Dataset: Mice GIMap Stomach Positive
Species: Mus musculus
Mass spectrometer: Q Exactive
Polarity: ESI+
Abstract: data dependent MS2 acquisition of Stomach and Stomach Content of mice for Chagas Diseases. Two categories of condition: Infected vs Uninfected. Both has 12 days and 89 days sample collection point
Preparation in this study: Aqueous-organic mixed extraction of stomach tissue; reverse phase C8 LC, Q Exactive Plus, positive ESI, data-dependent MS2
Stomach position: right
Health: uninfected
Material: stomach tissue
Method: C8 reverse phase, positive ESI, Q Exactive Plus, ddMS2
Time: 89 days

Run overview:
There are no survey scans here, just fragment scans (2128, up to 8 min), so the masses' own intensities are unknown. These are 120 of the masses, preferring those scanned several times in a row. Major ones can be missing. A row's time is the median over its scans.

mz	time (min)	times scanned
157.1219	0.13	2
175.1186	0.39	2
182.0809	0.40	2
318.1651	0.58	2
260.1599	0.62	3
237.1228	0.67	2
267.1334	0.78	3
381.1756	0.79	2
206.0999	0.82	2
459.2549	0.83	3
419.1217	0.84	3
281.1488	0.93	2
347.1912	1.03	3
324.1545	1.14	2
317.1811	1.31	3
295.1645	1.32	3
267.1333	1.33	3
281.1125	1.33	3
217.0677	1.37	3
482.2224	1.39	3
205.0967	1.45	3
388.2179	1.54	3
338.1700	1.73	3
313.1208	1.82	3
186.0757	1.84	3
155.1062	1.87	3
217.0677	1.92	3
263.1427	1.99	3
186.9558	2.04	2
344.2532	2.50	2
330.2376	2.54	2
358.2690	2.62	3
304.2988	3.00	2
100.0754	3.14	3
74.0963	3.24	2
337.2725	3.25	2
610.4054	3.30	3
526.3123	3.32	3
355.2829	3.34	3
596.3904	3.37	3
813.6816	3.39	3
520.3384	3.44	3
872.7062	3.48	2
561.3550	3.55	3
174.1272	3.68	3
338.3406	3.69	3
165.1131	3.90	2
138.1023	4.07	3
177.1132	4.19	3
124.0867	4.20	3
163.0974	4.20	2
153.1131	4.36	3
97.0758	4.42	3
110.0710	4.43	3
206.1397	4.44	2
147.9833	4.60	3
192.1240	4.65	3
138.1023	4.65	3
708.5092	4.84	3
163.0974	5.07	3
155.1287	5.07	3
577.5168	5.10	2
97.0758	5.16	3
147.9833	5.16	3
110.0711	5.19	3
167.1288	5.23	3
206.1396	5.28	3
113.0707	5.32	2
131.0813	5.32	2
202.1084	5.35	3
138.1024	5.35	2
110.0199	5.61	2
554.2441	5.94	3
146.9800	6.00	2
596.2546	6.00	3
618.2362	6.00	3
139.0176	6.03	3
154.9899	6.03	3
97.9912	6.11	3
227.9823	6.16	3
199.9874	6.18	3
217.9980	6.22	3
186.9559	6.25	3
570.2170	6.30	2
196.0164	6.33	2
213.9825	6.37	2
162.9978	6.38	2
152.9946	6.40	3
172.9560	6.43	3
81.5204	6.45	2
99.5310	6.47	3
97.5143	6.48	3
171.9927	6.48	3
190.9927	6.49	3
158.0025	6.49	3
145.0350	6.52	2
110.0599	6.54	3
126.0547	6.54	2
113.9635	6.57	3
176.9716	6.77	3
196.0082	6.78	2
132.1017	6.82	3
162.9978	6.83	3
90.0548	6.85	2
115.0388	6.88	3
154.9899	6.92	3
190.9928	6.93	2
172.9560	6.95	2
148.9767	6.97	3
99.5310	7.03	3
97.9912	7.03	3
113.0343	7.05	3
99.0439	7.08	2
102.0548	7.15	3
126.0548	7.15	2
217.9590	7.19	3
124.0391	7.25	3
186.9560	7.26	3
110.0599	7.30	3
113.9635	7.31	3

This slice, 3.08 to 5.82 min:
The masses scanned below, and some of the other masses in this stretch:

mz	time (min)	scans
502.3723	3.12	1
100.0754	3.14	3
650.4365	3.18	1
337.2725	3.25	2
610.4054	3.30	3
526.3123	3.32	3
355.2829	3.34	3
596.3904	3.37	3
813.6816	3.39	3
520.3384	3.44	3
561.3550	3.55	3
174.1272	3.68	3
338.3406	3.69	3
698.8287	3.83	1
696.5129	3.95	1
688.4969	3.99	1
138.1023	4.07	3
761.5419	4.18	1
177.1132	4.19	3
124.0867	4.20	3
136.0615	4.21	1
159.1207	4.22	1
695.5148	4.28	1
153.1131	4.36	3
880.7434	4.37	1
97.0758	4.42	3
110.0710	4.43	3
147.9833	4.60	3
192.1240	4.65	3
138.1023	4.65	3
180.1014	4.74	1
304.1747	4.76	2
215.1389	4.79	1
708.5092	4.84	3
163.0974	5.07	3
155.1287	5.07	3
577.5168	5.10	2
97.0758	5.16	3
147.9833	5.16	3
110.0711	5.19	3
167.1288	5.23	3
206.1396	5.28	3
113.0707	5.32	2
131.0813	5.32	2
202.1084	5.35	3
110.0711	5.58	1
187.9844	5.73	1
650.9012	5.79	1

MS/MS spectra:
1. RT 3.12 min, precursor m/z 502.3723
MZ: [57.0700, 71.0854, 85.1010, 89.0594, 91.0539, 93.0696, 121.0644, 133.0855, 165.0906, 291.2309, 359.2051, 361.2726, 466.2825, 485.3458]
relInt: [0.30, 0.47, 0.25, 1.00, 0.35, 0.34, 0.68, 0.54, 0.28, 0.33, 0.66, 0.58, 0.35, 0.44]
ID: Tentatively CCCCCCCCCc1ccc(OCCOCCOCCOCCOCCOCCO)cc1 (C27H48O7, [M+NH4]+). Estimated probability 0.54.
Peak formulas, by exact mass: 485.3458 C27H49O7+ (NH3 lost) | 359.2051 C18H31O7+ | 165.0906 C10H13O2+ | 121.0644 C8H9O+ | 93.0696 C7H9+ | 91.0539 C7H7+ | 85.1010 C6H13+ | 71.0854 C5H11+ | 57.0700 C4H9+
Chance of each structure for C27H48O7 [M+NH4]+: CCCCCCCCCc1ccc(OCCOCCOCCOCCOCCOCCO)cc1 0.54 | CCCCCCC(C)(C)c1ccc(OCCOCCOCCOCCOCCOCCO)cc1 0.05 | not listed 0.41

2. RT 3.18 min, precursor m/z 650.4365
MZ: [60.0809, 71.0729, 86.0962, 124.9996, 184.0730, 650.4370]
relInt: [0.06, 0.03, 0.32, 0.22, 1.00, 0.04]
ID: Likely the lipid PC 25:1;O (C33H65NO9P, [M]+). Estimated probability 0.70.
Peak formulas, by exact mass: 650.4370 C33H65NO9P+ (precursor) | 184.0730 C5H15NO4P+ | 124.9996 C2H6O4P+ | 86.0962 C5H12N+ | 60.0809 C3H10N+

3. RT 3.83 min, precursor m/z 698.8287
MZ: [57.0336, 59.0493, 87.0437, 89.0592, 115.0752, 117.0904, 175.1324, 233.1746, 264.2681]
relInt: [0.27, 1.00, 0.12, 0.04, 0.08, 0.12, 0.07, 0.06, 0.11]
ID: Fragments with one fitting formula: 115.0752 C6H11O2+, 87.0437 C4H7O2+, 59.0493 C3H7O+, 57.0336 C3H5O+.

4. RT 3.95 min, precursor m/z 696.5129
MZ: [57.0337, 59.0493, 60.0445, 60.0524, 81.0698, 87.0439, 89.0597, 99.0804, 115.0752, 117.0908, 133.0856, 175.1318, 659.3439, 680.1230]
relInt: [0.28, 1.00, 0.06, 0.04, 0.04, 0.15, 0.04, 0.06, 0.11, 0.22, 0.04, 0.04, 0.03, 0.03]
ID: Fragments with one fitting formula: 117.0908 C6H13O2+, 115.0752 C6H11O2+, 99.0804 C6H11O+, 87.0439 C4H7O2+, 60.0445 C2H6NO+, 59.0493 C3H7O+, 57.0337 C3H5O+. Candidate ion formulas, none certain: C38H70N3O8+ 0.24.

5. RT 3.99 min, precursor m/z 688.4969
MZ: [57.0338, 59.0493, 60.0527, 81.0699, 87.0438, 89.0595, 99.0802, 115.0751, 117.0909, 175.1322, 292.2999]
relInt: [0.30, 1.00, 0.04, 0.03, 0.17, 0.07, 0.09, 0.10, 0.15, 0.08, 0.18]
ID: Candidate ion formulas, none certain: C37H70NO10+ 0.68. If C37H70NO10+: assigned ions: 292.2999 C20H38N+, 175.1322 C9H19O3+, 117.0909 C6H13O2+, 115.0751 C6H11O2+, 99.0802 C6H11O+, 87.0438 C4H7O2+, 59.0493 C3H7O+, 57.0338 C3H5O+.

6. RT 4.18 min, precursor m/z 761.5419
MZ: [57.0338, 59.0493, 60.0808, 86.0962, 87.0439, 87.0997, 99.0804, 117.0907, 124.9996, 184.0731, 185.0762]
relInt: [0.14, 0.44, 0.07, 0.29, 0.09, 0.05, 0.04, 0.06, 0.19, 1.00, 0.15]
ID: Fragments with one fitting formula: 117.0907 C6H13O2+, 87.0439 C4H7O2+, 86.0962 C5H12N+, 60.0808 C3H10N+, 59.0493 C3H7O+, 57.0338 C3H5O+.

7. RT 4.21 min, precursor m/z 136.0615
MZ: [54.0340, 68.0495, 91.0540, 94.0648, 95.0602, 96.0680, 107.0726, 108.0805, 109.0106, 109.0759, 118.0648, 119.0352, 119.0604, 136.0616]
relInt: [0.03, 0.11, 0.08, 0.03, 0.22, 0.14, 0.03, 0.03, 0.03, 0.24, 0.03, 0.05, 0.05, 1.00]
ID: Ion formula C5H6N5+; adduct and structure open.

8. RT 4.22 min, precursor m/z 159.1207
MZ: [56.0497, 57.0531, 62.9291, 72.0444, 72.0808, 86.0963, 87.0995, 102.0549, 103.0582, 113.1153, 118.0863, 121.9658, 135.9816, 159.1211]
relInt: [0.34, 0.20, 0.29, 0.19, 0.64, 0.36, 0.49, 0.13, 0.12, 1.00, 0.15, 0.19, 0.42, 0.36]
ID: Tentative composition C8H16NO2+. The selected precursor is its M+1 isotope peak.

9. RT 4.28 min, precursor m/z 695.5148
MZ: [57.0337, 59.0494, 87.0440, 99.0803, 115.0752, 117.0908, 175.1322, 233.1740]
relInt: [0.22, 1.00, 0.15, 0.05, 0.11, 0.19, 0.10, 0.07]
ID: Fragments with one fitting formula: 117.0908 C6H13O2+, 115.0752 C6H11O2+, 99.0803 C6H11O+, 87.0440 C4H7O2+, 59.0494 C3H7O+, 57.0337 C3H5O+. Candidate ion formulas, none certain: C44H72O4P+ 0.24.

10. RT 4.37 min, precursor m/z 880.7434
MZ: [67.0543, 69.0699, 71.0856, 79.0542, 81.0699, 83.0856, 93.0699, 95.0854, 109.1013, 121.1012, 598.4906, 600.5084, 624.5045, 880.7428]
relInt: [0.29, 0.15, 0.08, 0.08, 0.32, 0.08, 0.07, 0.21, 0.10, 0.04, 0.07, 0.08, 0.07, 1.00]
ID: Tentative composition C55H100NaO6+.

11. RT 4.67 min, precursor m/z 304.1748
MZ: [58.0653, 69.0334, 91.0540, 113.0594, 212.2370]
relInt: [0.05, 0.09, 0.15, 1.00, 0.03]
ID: Tentatively C=C(C)C(=O)OCCOCCOCCOC(=O)C(=C)C or a related isomer (C14H22O6, [M+NH4]+). Estimated probability 0.52. Class: Carboxylic acids and derivatives.
Peak formulas, by exact mass: 113.0594 C6H9O2+ | 91.0540 C7H7+ | 69.0334 C4H5O+
Chance of each structure for C14H22O6 [M+NH4]+: C=C(C)C(=O)OCCOCCOCCOC(=O)C(=C)C 0.44 | not listed 0.56

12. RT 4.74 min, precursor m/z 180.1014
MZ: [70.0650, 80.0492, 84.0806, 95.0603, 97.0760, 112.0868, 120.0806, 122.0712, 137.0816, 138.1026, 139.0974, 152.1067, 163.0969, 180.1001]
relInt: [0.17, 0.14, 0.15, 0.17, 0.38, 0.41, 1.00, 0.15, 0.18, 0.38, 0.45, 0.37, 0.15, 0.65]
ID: Ion formula C10H14NO2+; adduct and structure open.

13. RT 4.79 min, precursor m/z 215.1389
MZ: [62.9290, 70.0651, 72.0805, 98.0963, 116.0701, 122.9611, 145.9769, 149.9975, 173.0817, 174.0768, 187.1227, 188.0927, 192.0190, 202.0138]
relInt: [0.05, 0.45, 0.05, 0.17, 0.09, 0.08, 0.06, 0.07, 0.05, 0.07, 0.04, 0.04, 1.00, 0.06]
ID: Tentative composition C10H19N2O3+. The call may need more than this one scan.

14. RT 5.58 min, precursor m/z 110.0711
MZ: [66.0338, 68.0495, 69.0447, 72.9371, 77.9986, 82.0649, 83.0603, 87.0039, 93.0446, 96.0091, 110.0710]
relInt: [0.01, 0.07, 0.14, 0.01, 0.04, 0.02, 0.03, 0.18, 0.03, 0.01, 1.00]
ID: Tentative composition C5H8N3+. Estimated probability 0.76.
Peak formulas, by exact mass: 110.0710 C5H8N3+ (precursor) | 93.0446 C5H5N2+ (NH3 lost) | 83.0603 C4H7N2+ (HCN lost) | 69.0447 C3H5N2+ (C2H3N lost) | 68.0495 C4H6N+ (CH2N2 lost)

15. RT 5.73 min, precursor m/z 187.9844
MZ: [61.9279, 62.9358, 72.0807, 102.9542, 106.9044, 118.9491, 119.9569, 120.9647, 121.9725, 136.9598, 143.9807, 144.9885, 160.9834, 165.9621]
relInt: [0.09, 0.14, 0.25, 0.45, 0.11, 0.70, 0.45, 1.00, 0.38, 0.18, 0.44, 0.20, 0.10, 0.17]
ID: Reads as inorganic or metal-containing ion. Estimated probability 0.80.

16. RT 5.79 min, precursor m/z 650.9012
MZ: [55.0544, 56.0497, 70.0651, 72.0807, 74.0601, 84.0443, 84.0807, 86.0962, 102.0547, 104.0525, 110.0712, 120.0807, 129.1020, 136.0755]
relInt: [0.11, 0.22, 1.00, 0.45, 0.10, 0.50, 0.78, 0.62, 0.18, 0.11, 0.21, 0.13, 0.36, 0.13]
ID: Fragments with one fitting formula: 136.0755 C8H10NO+, 129.1020 C6H13N2O+, 120.0807 C8H10N+, 110.0712 C5H8N3+, 102.0547 C4H8NO2+, 86.0962 C5H12N+, 84.0807 C5H10N+, 84.0443 C4H6NO+, 74.0601 C3H8NO+, 72.0807 C4H10N+, 70.0651 C4H8N+, 56.0497 C3H6N+, 55.0544 C4H7+.

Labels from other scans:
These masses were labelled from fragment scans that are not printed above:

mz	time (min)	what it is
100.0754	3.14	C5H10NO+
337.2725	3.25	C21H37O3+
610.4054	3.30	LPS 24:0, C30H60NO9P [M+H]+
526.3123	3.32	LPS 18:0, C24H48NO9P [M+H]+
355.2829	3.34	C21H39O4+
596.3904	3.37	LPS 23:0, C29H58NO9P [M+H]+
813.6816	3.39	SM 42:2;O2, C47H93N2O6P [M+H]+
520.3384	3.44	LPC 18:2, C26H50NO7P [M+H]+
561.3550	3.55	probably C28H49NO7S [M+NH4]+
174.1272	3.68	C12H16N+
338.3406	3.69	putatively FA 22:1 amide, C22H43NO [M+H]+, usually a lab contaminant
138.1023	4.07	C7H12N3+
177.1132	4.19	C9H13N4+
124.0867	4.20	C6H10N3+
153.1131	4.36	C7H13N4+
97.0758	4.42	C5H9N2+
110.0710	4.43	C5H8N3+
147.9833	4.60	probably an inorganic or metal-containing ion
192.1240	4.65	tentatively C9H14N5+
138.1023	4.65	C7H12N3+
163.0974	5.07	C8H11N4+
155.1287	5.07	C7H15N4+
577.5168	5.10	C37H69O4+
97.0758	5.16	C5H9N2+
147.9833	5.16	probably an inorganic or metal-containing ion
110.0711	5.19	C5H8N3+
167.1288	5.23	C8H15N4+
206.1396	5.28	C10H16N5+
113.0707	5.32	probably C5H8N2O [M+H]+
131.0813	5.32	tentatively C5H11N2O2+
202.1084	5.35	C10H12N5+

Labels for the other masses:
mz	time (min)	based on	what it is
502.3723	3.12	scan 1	tentatively CCCCCCCCCc1ccc(OCCOCCOCCOCCOCCOCCO)cc1, C27H48O7 [M+NH4]+, usually a lab contaminant
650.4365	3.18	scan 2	likely PC 25:1;O, C33H65NO9P [M]+
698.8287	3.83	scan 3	unknown
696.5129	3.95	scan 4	unknown
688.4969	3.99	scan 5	unknown
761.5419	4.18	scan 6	unknown
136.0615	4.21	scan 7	probably C5H6N5+
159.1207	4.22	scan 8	perhaps an isotope peak of C8H16NO2+
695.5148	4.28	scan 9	unknown
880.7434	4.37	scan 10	perhaps an isotope peak of C55H100NaO6+
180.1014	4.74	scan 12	probably C10H14NO2+
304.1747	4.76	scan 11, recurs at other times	tentatively C=C(C)C(=O)OCCOCCOCCOC(=O)C(=C)C or an isomer, C14H22O6 [M+NH4]+, usually a lab contaminant (perhaps background, or a peak's tail)
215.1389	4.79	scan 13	tentatively C10H19N2O3+
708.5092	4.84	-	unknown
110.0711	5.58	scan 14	tentatively C5H8N3+
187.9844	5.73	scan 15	probably an inorganic or metal-containing ion
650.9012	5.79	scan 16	unknown